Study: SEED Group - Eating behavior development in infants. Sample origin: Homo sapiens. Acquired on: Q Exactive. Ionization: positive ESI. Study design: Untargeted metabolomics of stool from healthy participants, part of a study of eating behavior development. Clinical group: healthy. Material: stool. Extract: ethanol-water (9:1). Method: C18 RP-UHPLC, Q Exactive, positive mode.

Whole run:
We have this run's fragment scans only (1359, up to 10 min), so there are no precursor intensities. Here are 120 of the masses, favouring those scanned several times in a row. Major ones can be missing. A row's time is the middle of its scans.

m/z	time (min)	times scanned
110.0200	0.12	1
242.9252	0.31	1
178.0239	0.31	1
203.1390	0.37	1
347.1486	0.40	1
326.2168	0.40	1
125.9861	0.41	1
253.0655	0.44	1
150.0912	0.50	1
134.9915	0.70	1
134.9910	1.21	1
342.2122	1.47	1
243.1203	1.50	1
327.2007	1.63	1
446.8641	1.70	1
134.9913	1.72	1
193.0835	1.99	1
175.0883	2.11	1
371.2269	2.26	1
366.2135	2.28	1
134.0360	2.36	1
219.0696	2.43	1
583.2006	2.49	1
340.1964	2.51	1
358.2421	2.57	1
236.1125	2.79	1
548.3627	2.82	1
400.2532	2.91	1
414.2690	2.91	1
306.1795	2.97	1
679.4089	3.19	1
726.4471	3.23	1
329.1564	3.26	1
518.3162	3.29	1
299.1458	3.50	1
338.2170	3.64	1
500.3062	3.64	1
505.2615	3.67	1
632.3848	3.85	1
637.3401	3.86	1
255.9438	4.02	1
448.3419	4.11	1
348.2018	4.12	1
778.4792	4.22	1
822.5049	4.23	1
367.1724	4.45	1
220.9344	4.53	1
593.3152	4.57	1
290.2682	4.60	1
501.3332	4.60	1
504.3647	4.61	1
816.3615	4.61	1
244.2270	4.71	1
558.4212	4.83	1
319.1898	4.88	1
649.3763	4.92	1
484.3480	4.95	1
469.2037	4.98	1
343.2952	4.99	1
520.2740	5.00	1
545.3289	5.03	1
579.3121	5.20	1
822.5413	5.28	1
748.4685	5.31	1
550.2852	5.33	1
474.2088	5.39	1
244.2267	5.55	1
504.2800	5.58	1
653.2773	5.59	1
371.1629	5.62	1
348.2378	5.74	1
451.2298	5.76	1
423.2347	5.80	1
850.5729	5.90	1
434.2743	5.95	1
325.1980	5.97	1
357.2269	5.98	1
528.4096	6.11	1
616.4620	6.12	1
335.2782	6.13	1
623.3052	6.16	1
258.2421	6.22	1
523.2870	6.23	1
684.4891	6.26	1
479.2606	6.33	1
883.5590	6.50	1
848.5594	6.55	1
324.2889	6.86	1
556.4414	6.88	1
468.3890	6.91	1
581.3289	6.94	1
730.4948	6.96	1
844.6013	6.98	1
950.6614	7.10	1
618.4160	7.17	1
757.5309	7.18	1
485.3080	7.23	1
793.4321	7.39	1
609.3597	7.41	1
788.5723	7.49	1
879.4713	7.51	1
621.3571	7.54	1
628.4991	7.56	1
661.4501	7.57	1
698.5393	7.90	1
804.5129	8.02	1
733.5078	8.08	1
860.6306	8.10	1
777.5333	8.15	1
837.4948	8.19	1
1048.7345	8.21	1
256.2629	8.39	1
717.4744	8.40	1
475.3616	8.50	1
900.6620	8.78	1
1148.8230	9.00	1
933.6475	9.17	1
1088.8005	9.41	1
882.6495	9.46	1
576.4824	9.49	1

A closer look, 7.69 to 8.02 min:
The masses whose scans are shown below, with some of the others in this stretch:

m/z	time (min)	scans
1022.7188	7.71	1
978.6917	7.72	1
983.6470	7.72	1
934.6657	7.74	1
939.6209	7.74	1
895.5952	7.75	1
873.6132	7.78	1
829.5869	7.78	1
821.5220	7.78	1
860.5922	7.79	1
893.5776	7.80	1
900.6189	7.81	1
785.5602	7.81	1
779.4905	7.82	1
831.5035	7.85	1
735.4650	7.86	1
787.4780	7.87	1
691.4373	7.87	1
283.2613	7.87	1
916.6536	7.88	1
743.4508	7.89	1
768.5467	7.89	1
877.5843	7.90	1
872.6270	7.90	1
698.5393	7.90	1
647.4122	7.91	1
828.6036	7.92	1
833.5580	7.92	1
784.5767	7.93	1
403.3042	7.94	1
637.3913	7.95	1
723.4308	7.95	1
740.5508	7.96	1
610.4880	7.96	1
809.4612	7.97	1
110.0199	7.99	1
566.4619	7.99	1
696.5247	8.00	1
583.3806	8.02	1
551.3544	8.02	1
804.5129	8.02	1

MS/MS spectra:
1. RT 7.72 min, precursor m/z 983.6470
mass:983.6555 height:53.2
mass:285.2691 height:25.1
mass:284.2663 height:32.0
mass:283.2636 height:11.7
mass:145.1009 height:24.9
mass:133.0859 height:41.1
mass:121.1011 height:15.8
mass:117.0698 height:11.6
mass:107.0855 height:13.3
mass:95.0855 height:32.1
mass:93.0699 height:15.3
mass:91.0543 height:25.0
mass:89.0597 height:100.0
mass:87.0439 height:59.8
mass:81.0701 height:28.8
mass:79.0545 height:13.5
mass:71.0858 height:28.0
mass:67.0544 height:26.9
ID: Ion formula probably C48H96NaO18+. Another ion of the same compound would help confirm this.
Peaks: m/z 67.0544 C5H7+; m/z 71.0858 C5H11+; m/z 79.0545 C6H7+; m/z 81.0701 C6H9+; m/z 87.0439 C4H7O2+; m/z 89.0597 C4H9O2+; m/z 91.0543 C7H7+; m/z 93.0699 C7H9+; m/z 95.0855 C7H11+; m/z 107.0855 C8H11+; m/z 117.0698 C9H9+; m/z 121.1011 C9H13+; m/z 145.1009 C11H13+; m/z 283.2636 C18H35O2+; m/z 983.6555 precursor

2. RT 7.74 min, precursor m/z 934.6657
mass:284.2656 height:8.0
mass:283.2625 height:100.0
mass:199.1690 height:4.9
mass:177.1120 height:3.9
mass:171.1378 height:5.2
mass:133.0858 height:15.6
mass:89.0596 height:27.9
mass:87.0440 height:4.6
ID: Likely CCCCCCCCCCCCCCCC(=O)OCCOCCOCCOCCOCCOCCOCCOCCOCCOCCOCCOCCOCCOCCOCCO or a close isomer (C46H92O17, [M+NH4]+). Class: Fatty Acyls.
Peaks: m/z 87.0440 C4H7O2+; m/z 89.0596 C4H9O2+; m/z 171.1378 C10H19O2+; m/z 199.1690 C12H23O2+; m/z 283.2625 C18H35O2+

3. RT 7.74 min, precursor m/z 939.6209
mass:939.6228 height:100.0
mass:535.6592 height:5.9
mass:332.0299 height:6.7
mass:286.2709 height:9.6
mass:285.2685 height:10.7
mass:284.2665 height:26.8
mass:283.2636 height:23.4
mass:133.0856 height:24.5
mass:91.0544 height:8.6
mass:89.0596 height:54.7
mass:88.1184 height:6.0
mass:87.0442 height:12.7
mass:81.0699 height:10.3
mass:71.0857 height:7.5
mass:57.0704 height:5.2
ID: Appears at about the same time as scan 2, and the two masses fit one molecule, C46H92O17, as [M+NH4]+ there and [M+Na]+ here. So this ion is probably C46H92NaO17+.
Candidates for C46H92O17 [M+Na]+, with the chance of each: 0.12 CCCCCCCCCCCCCCCC(=O)OCCOCCOCCOCCOCCOCCOCCOCCOCCOCCOCCOCCOCCOCCOCCO; 0.88 not listed
Peaks: m/z 57.0704 C4H9+; m/z 71.0857 C5H11+; m/z 81.0699 C6H9+; m/z 87.0442 C4H7O2+; m/z 89.0596 C4H9O2+; m/z 91.0544 C7H7+; m/z 283.2636 C18H35O2+; m/z 939.6228 precursor

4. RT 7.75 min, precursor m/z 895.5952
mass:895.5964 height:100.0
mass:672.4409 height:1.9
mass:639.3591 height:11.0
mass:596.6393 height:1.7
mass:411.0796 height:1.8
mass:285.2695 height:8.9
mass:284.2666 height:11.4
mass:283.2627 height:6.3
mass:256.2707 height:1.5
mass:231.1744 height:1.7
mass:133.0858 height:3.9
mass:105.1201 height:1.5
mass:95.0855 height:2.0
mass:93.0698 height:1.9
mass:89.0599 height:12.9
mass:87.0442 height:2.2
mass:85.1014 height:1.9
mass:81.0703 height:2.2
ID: [M+Na]+ of C44H88O16; a weak lead is CCCCCCCCCCCCCCCC(=O)OCCOCCOCCOCCOCCOCCOCCOCCOCCOCCOCCOCCOCCOCCO or something close to it. Another ion of the same compound would help confirm this.
Peaks: m/z 81.0703 C6H9+; m/z 85.1014 C6H13+; m/z 87.0442 C4H7O2+; m/z 89.0599 C4H9O2+; m/z 93.0698 C7H9+; m/z 95.0855 C7H11+; m/z 231.1744 C16H23O+; m/z 283.2627 C18H35O2+; m/z 639.3591 C28H56NaO14+; m/z 895.5964 precursor

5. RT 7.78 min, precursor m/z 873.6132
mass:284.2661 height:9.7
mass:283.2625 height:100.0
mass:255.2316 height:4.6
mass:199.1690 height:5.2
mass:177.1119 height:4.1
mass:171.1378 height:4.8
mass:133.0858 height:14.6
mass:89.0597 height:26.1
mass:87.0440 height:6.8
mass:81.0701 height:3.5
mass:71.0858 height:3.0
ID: Elutes with scan 4, and the two masses fit one molecule, C44H88O16, as [M+Na]+ there and [M+H]+ here. [M+H]+ of C44H88O16; a weak lead is CCCCCCCCCCCCCCCC(=O)OCCOCCOCCOCCOCCOCCOCCOCCOCCOCCOCCOCCOCCOCCO or something close to it.
Peaks: m/z 87.0440 C4H7O2+; m/z 89.0597 C4H9O2+; m/z 171.1378 C10H19O2+; m/z 177.1119 C8H17O4+; m/z 199.1690 C12H23O2+; m/z 255.2316 C16H31O2+; m/z 283.2625 C18H35O2+

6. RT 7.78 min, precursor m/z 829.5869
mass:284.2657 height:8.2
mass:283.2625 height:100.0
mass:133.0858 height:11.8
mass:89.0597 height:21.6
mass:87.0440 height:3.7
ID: [M+H]+ of C42H84O15; a weak lead is CCCCCCCCCCCCCCCC(=O)OCCOCCOCCOCCOCCOCCOCCOCCOCCOCCOCCOCCOCCO or something close to it.
Peaks: m/z 89.0597 C4H9O2+; m/z 283.2625 C18H35O2+

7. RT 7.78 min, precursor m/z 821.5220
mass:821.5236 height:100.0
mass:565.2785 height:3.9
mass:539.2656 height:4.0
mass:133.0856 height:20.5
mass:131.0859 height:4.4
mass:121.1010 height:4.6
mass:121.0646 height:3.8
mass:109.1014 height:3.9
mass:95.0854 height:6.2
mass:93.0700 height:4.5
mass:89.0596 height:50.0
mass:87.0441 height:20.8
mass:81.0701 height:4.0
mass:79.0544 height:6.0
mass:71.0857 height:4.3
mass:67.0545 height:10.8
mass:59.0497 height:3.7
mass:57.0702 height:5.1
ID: Ion C40H78NaO15+, likely [M+Na]+ of C40H78O15; structure open. Another ion of the same compound would help confirm this.
Peaks: m/z 57.0702 C4H9+; m/z 59.0497 C3H7O+; m/z 67.0545 C5H7+; m/z 71.0857 C5H11+; m/z 79.0544 C6H7+; m/z 81.0701 C6H9+; m/z 87.0441 C4H7O2+; m/z 89.0596 C4H9O2+; m/z 93.0700 C7H9+; m/z 95.0854 C7H11+; m/z 109.1014 C8H13+; m/z 121.0646 C8H9O+; m/z 121.1010 C9H13+; m/z 131.0859 C10H11+; m/z 539.2656 C22H44NaO13+; m/z 821.5236 precursor

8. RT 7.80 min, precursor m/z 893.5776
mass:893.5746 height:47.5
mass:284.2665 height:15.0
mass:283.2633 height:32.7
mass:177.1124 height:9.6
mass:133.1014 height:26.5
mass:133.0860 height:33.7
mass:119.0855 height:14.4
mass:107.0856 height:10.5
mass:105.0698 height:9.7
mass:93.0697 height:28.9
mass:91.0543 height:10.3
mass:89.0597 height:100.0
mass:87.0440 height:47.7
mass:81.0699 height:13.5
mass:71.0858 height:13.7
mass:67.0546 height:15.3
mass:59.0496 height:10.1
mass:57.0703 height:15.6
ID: Ion formula probably C44H86NaO16+. Another ion of the same compound would help confirm this.
Peaks: m/z 57.0703 C4H9+; m/z 59.0496 C3H7O+; m/z 67.0546 C5H7+; m/z 71.0858 C5H11+; m/z 81.0699 C6H9+; m/z 87.0440 C4H7O2+; m/z 89.0597 C4H9O2+; m/z 91.0543 C7H7+; m/z 93.0697 C7H9+; m/z 105.0698 C8H9+; m/z 107.0856 C8H11+; m/z 119.0855 C9H11+; m/z 177.1124 C8H17O4+; m/z 283.2633 C18H35O2+; m/z 893.5746 precursor

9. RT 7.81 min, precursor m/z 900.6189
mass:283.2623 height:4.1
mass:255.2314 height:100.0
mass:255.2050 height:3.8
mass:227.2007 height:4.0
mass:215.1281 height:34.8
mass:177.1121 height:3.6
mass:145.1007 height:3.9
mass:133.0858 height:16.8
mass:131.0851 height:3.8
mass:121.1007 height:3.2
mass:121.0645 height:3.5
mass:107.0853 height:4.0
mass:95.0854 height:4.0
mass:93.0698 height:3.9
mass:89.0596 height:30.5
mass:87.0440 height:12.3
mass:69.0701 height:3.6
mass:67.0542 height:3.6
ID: Ion formula probably C45H90NO16+.
Candidates for C45H86O16 [M+NH4]+, with the chance of each: 0.17 CCCCCCCCCCCCCC(=O)OCCOCCOCCOCCOCCOCCOCCOCCOCCOCCOCCOC(=O)CCCCCCCC(=O)O (in silico); 0.83 not listed
Peaks: m/z 87.0440 C4H7O2+; m/z 89.0596 C4H9O2+; m/z 107.0853 C8H11+; m/z 215.1281 C11H19O4+; m/z 227.2007 C14H27O2+; m/z 255.2314 C16H31O2+; m/z 283.2623 C18H35O2+

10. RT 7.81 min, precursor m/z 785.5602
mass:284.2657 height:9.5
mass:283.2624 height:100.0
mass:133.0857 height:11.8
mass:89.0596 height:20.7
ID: Likely CCCCCCCCCCCCCCCC(=O)OCCOCCOCCOCCOCCOCCOCCOCCOCCOCCOCCOCCO or a close isomer (C40H80O14, [M+H]+).
Peaks: m/z 89.0596 C4H9O2+; m/z 283.2624 C18H35O2+

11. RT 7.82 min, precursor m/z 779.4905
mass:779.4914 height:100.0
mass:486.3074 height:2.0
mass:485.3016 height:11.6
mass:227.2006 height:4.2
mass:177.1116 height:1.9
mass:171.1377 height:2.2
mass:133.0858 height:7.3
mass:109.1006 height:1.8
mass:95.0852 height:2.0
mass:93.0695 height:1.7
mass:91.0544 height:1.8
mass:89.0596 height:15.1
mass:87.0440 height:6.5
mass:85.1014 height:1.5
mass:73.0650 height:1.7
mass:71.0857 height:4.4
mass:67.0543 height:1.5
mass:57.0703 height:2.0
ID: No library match. Formula: undetermined. Fragments with one fitting formula: 109.1006 C8H13+, 95.0852 C7H11+, 93.0695 C7H9+, 91.0544 C7H7+, 89.0596 C4H9O2+, 87.0440 C4H7O2+, 85.1014 C6H13+, 73.0650 C4H9O+, 71.0857 C5H11+, 67.0543 C5H7+, 57.0703 C4H9+.

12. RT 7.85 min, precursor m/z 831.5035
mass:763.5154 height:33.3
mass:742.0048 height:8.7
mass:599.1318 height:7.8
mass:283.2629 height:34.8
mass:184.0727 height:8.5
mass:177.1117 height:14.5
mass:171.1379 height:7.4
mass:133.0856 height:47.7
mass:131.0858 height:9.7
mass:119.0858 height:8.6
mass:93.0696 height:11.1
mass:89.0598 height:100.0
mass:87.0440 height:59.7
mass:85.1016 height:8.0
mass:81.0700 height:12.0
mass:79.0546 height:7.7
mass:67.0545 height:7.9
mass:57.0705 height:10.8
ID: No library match. Formula: undetermined. Fragments with one fitting formula: 131.0858 C10H11+, 119.0858 C9H11+, 93.0696 C7H9+, 89.0598 C4H9O2+, 87.0440 C4H7O2+, 85.1016 C6H13+, 81.0700 C6H9+, 79.0546 C6H7+, 67.0545 C5H7+, 57.0705 C4H9+.

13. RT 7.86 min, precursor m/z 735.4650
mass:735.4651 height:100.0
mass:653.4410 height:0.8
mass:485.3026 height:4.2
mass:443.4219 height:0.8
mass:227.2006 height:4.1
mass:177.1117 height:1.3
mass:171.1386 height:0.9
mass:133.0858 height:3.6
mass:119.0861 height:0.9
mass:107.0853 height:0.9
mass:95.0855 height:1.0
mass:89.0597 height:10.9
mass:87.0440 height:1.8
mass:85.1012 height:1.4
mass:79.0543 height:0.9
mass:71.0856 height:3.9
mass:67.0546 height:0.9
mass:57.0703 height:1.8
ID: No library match. Formula: undetermined. Fragments with one fitting formula: 171.1386 C10H19O2+, 119.0861 C9H11+, 107.0853 C8H11+, 95.0855 C7H11+, 89.0597 C4H9O2+, 87.0440 C4H7O2+, 85.1012 C6H13+, 79.0543 C6H7+, 71.0856 C5H11+, 67.0546 C5H7+, 57.0703 C4H9+.

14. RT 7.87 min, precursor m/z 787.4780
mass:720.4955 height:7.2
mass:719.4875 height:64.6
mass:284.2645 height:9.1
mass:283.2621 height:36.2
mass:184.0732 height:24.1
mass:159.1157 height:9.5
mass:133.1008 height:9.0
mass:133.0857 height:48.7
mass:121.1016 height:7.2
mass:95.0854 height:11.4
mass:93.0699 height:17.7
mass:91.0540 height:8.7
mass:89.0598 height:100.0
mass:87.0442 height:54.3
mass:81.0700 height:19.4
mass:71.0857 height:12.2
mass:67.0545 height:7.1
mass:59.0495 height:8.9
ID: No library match. Formula: undetermined. Fragments with one fitting formula: 121.1016 C9H13+, 95.0854 C7H11+, 93.0699 C7H9+, 91.0540 C7H7+, 89.0598 C4H9O2+, 87.0442 C4H7O2+, 81.0700 C6H9+, 71.0857 C5H11+, 67.0545 C5H7+, 59.0495 C3H7O+.

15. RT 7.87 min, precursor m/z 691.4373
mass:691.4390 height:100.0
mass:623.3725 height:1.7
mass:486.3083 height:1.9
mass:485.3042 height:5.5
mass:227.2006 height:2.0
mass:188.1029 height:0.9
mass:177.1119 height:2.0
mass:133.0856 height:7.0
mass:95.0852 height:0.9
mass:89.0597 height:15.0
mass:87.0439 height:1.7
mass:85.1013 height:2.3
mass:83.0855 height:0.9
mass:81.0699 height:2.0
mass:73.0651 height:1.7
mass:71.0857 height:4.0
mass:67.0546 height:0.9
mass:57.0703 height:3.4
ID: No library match. Formula: undetermined. Neutral losses: C5H8 to 623.3725. Fragments with one fitting formula: 95.0852 C7H11+, 89.0597 C4H9O2+, 87.0439 C4H7O2+, 85.1013 C6H13+, 83.0855 C6H11+, 81.0699 C6H9+, 73.0651 C4H9O+, 71.0857 C5H11+, 67.0546 C5H7+, 57.0703 C4H9+.

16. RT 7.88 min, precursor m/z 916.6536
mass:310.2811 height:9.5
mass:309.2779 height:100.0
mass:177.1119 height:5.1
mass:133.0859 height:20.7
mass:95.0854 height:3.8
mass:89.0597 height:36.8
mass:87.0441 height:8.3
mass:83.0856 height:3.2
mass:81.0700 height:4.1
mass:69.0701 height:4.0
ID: Likely CCCCCCCCC=CCCCCCCCC(=O)OCCOCCOCCOCCOCCOCCOCCOCCOCCOCCOCCOCCOCCOCCO or a close isomer (C46H90O16, [M+NH4]+).
Peaks: m/z 81.0700 C6H9+; m/z 87.0441 C4H7O2+; m/z 89.0597 C4H9O2+; m/z 177.1119 C8H17O4+; m/z 309.2779 C20H37O2+

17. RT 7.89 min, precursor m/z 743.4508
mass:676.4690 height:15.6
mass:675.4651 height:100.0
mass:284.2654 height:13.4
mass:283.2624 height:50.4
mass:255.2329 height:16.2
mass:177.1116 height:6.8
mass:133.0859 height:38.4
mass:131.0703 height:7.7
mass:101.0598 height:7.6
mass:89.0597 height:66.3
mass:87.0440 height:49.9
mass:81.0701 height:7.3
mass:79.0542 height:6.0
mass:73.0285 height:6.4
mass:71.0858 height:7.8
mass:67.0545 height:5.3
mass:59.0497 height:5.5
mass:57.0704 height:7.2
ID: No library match. Formula: undetermined. Fragments with one fitting formula: 89.0597 C4H9O2+, 87.0440 C4H7O2+, 81.0701 C6H9+, 79.0542 C6H7+, 73.0285 C3H5O2+, 71.0858 C5H11+, 67.0545 C5H7+, 59.0497 C3H7O+, 57.0704 C4H9+.

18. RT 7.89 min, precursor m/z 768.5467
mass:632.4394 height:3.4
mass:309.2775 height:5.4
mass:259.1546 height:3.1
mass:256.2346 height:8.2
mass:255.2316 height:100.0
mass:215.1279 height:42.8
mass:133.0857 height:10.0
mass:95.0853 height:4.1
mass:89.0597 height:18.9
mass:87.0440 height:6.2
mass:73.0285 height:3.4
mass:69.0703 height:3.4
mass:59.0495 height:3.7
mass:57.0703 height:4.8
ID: Ion C39H78NO13+, likely [M+NH4]+ of C39H74O13; structure open. A better scan would help confirm this.
Peaks: m/z 57.0703 C4H9+; m/z 87.0440 C4H7O2+; m/z 89.0597 C4H9O2+; m/z 95.0853 C7H11+; m/z 215.1279 C11H19O4+; m/z 255.2316 C16H31O2+; m/z 309.2775 C20H37O2+

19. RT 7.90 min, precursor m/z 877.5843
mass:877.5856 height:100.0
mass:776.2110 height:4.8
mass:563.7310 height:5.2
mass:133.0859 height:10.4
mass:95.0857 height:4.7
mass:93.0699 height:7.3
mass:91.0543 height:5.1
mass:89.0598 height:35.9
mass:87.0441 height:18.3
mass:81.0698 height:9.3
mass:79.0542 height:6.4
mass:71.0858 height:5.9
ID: Ion formula probably C44H86NaO15+. Another ion of the same compound would help confirm this.
Peaks: m/z 71.0858 C5H11+; m/z 79.0542 C6H7+; m/z 81.0698 C6H9+; m/z 87.0441 C4H7O2+; m/z 89.0598 C4H9O2+; m/z 91.0543 C7H7+; m/z 93.0699 C7H9+; m/z 95.0857 C7H11+; m/z 877.5856 precursor

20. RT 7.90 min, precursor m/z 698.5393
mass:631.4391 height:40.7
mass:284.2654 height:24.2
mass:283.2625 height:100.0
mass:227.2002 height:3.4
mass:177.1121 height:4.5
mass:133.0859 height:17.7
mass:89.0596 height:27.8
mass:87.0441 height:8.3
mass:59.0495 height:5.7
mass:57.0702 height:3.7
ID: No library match. Formula: undetermined. Fragments with one fitting formula: 89.0596 C4H9O2+, 87.0441 C4H7O2+, 59.0495 C3H7O+.

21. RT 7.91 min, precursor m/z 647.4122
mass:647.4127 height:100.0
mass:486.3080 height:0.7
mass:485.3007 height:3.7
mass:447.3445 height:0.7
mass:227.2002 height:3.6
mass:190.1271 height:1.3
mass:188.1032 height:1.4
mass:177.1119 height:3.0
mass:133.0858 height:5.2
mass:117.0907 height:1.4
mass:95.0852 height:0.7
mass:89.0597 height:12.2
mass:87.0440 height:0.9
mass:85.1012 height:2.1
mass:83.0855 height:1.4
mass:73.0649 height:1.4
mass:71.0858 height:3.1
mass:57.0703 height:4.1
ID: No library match. Formula: undetermined. Fragments with one fitting formula: 95.0852 C7H11+, 89.0597 C4H9O2+, 87.0440 C4H7O2+, 85.1012 C6H13+, 83.0855 C6H11+, 71.0858 C5H11+, 57.0703 C4H9+.

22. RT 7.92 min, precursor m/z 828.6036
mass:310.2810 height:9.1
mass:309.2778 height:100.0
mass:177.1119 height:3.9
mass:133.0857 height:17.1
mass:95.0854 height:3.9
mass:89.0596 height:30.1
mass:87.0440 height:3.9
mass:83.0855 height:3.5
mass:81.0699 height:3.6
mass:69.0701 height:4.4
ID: [M+NH4]+ of C42H82O14; a weak lead is CCCCCCCCC=CCCCCCCCC(=O)OCCOCCOCCOCCOCCOCCOCCOCCOCCOCCOCCOCCO or something close to it.
Peaks: m/z 69.0701 C5H9+; m/z 89.0596 C4H9O2+; m/z 309.2778 C20H37O2+

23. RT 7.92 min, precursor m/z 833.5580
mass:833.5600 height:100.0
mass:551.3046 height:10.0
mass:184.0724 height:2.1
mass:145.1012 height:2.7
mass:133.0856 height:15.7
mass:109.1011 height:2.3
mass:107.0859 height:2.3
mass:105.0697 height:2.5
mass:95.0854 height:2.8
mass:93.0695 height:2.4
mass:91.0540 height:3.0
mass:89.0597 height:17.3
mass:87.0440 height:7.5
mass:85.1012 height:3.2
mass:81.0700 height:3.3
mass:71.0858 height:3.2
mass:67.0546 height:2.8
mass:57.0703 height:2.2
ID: Comes out with scan 22, and together they fit one molecule, C42H82O14, as [M+NH4]+ there and [M+Na]+ here. The ion is then C42H82NaO14+.
Peaks: m/z 57.0703 C4H9+; m/z 67.0546 C5H7+; m/z 71.0858 C5H11+; m/z 81.0700 C6H9+; m/z 85.1012 C6H13+; m/z 87.0440 C4H7O2+; m/z 89.0597 C4H9O2+; m/z 91.0540 C7H7+; m/z 93.0695 C7H9+; m/z 95.0854 C7H11+; m/z 105.0697 C8H9+; m/z 107.0859 C8H11+; m/z 109.1011 C8H13+; m/z 145.1012 C11H13+; m/z 833.5600 precursor

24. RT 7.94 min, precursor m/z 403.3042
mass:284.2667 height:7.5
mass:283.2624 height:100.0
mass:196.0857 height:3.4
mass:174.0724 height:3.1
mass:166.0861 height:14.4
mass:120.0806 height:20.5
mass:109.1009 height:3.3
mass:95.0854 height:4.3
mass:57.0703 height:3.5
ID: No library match. Tentative formulas, best first: C22H43O6+ 0.22. Fragments with one fitting formula: 120.0806 C8H10N+.

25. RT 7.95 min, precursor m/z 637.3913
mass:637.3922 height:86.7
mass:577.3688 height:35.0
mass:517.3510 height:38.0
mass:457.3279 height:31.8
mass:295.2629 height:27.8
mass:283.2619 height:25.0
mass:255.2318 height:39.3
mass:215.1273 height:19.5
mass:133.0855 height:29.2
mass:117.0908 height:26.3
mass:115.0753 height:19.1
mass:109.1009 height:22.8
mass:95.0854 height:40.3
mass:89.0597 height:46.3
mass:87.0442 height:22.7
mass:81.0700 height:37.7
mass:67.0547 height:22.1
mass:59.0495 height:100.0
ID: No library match. Formula: undetermined. Neutral losses: C2H4O2 to 577.3688, C6H12O6 to 457.3279. Fragments with one fitting formula: 109.1009 C8H13+, 95.0854 C7H11+, 89.0597 C4H9O2+, 87.0442 C4H7O2+, 81.0700 C6H9+, 67.0547 C5H7+, 59.0495 C3H7O+.

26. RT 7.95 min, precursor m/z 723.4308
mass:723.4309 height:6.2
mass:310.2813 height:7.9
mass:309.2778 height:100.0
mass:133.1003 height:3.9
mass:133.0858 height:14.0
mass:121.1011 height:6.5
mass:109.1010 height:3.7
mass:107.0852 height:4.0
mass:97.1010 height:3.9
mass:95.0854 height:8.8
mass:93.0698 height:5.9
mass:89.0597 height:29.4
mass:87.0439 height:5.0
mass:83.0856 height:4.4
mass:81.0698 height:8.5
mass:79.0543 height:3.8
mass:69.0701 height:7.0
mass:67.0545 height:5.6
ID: Ion formula probably C39H63O12+. A better scan would help confirm this.
Peaks: m/z 67.0545 C5H7+; m/z 69.0701 C5H9+; m/z 81.0698 C6H9+; m/z 83.0856 C6H11+; m/z 87.0439 C4H7O2+; m/z 89.0597 C4H9O2+; m/z 93.0698 C7H9+; m/z 95.0854 C7H11+; m/z 107.0852 C8H11+; m/z 121.1011 C9H13+; m/z 309.2778 C20H37O2+; m/z 723.4309 precursor

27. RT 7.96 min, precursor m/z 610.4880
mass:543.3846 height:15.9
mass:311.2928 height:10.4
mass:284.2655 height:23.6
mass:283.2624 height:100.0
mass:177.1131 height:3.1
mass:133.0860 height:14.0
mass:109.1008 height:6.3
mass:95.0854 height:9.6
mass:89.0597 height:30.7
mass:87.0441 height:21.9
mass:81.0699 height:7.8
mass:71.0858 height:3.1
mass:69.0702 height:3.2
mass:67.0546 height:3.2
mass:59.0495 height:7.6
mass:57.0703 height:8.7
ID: Ion C32H68NO9+, likely [M+NH4]+ of C32H64O9; structure open.
Candidates for C32H64O9 [M+NH4]+, with the chance of each: 0.49 CCCCCCCCCCCCCCCC(=O)OCCOCCOCCOCCOCCOCCOCCOCC; 0.08 CCCCCCCCCCCCCCCCCC(=O)OCCOCCOCCOCCOCCOCCOCCO; 0.43 not listed
Peaks: m/z 57.0703 C4H9+; m/z 59.0495 C3H7O+; m/z 81.0699 C6H9+; m/z 87.0441 C4H7O2+; m/z 95.0854 C7H11+; m/z 109.1008 C8H13+; m/z 283.2624 C18H35O2+; m/z 311.2928 C20H39O2+

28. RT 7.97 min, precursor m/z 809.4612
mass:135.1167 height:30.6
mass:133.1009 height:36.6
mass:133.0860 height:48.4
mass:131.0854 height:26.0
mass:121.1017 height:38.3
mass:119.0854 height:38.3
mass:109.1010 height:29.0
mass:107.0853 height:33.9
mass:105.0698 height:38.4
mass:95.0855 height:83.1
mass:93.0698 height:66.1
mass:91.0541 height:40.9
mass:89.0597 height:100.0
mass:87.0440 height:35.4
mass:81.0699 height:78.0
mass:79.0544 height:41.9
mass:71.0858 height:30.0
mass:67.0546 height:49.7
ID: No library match. Formula: undetermined. Fragments with one fitting formula: 135.1167 C10H15+, 131.0854 C10H11+, 121.1017 C9H13+, 119.0854 C9H11+, 109.1010 C8H13+, 107.0853 C8H11+, 105.0698 C8H9+, 95.0855 C7H11+, 93.0698 C7H9+, 91.0541 C7H7+, 89.0597 C4H9O2+, 87.0440 C4H7O2+, 81.0699 C6H9+, 79.0544 C6H7+, 71.0858 C5H11+, 67.0546 C5H7+.

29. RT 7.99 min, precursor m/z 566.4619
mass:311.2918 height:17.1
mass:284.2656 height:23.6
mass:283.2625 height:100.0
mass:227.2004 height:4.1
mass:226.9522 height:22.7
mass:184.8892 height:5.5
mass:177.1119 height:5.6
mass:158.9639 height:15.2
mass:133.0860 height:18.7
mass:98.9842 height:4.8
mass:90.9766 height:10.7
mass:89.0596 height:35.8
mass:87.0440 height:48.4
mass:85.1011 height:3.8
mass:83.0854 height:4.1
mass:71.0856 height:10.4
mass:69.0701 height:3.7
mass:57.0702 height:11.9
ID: [M+NH4]+ of C30H60O8; a weak lead is CCCCCCCCCCCCCCCC(=O)OCCOCCOCCOCCOCCOCCOCC or something close to it.
Peaks: m/z 57.0702 C4H9+; m/z 71.0856 C5H11+; m/z 83.0854 C6H11+; m/z 87.0440 C4H7O2+; m/z 227.2004 C14H27O2+; m/z 283.2625 C18H35O2+

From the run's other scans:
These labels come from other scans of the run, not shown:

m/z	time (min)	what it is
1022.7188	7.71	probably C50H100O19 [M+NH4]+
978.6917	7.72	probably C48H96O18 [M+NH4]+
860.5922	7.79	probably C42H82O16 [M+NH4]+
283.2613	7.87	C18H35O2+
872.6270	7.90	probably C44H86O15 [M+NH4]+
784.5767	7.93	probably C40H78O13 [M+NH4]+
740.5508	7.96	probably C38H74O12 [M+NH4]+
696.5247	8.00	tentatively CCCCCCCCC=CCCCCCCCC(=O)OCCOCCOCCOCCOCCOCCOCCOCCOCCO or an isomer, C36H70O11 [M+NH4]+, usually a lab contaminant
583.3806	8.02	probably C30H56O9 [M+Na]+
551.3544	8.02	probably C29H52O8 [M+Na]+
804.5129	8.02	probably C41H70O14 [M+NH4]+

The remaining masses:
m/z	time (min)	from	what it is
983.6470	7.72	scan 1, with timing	probably [M+Na]+ of the molecule that gives 978.6917 (C48H96O18)
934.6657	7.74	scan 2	likely CCCCCCCCCCCCCCCC(=O)OCCOCCOCCOCCOCCOCCOCCOCCOCCOCCOCCOCCOCCOCCOCCO or an isomer, C46H92O17 [M+NH4]+, usually a lab contaminant
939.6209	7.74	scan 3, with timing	probably [M+Na]+ of the molecule that gives 934.6657 (C46H92O17), usually a lab contaminant
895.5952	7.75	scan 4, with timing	probably [M+Na]+ of the molecule that gives 873.6132 (C44H88O16), usually a lab contaminant
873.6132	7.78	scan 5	tentatively CCCCCCCCCCCCCCCC(=O)OCCOCCOCCOCCOCCOCCOCCOCCOCCOCCOCCOCCOCCOCCO or an isomer, C44H88O16 [M+H]+, usually a lab contaminant
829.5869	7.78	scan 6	tentatively CCCCCCCCCCCCCCCC(=O)OCCOCCOCCOCCOCCOCCOCCOCCOCCOCCOCCOCCOCCO or an isomer, C42H84O15 [M+H]+, usually a lab contaminant
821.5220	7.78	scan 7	probably C40H78O15 [M+Na]+
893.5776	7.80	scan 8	tentatively C44H86NaO16+
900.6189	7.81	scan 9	tentatively C45H90NO16+
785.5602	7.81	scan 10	likely CCCCCCCCCCCCCCCC(=O)OCCOCCOCCOCCOCCOCCOCCOCCOCCOCCOCCOCCO or an isomer, C40H80O14 [M+H]+, usually a lab contaminant
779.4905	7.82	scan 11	no label
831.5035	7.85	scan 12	no label
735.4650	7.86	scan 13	no label
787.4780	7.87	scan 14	no label
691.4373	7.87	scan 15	no label
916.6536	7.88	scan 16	likely CCCCCCCCC=CCCCCCCCC(=O)OCCOCCOCCOCCOCCOCCOCCOCCOCCOCCOCCOCCOCCOCCO or an isomer, C46H90O16 [M+NH4]+, usually a lab contaminant
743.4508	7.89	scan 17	no label
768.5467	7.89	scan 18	probably C39H74O13 [M+NH4]+
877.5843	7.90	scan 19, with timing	probably [M+Na]+ of the molecule that gives 872.6270 (C44H86O15)
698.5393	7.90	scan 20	no label
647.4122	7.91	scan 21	no label
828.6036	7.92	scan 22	tentatively CCCCCCCCC=CCCCCCCCC(=O)OCCOCCOCCOCCOCCOCCOCCOCCOCCOCCOCCOCCO or an isomer, C42H82O14 [M+NH4]+, usually a lab contaminant
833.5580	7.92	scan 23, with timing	probably [M+Na]+ of the molecule that gives 828.6036 (C42H82O14), usually a lab contaminant
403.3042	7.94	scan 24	no label
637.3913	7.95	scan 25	no label
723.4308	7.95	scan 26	tentatively C39H63O12+
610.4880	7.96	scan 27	probably C32H64O9 [M+NH4]+
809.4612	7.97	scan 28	no label
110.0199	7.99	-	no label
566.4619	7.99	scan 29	tentatively CCCCCCCCCCCCCCCC(=O)OCCOCCOCCOCCOCCOCCOCC or an isomer, C30H60O8 [M+NH4]+, usually a lab contaminant

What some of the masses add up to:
- At 7.72 min, 2 masses probably come from one molecule, C48H96O18: 978.6917 [M+NH4]+ and 983.6470 [M+Na]+.
- At 7.74 min, 2 masses probably come from one molecule, likely CCCCCCCCCCCCCCCC(=O)OCCOCCOCCOCCOCCOCCOCCOCCOCCOCCOCCOCCOCCOCCOCCO or an isomer (C46H92O17), usually a lab contaminant: 934.6657 [M+NH4]+ and 939.6209 [M+Na]+.
- At 7.78 min, 2 masses probably come from one molecule, tentatively CCCCCCCCCCCCCCCC(=O)OCCOCCOCCOCCOCCOCCOCCOCCOCCOCCOCCOCCOCCOCCO or an isomer (C44H88O16), usually a lab contaminant: 873.6132 [M+H]+ and 895.5952 [M+Na]+.
- At 7.90 min, 2 masses probably come from one molecule, C44H86O15: 872.6270 [M+NH4]+ and 877.5843 [M+Na]+.
- At 7.92 min, 2 masses probably come from one molecule, tentatively CCCCCCCCC=CCCCCCCCC(=O)OCCOCCOCCOCCOCCOCCOCCOCCOCCOCCOCCOCCO or an isomer (C42H82O14), usually a lab contaminant: 828.6036 [M+NH4]+ and 833.5580 [M+Na]+.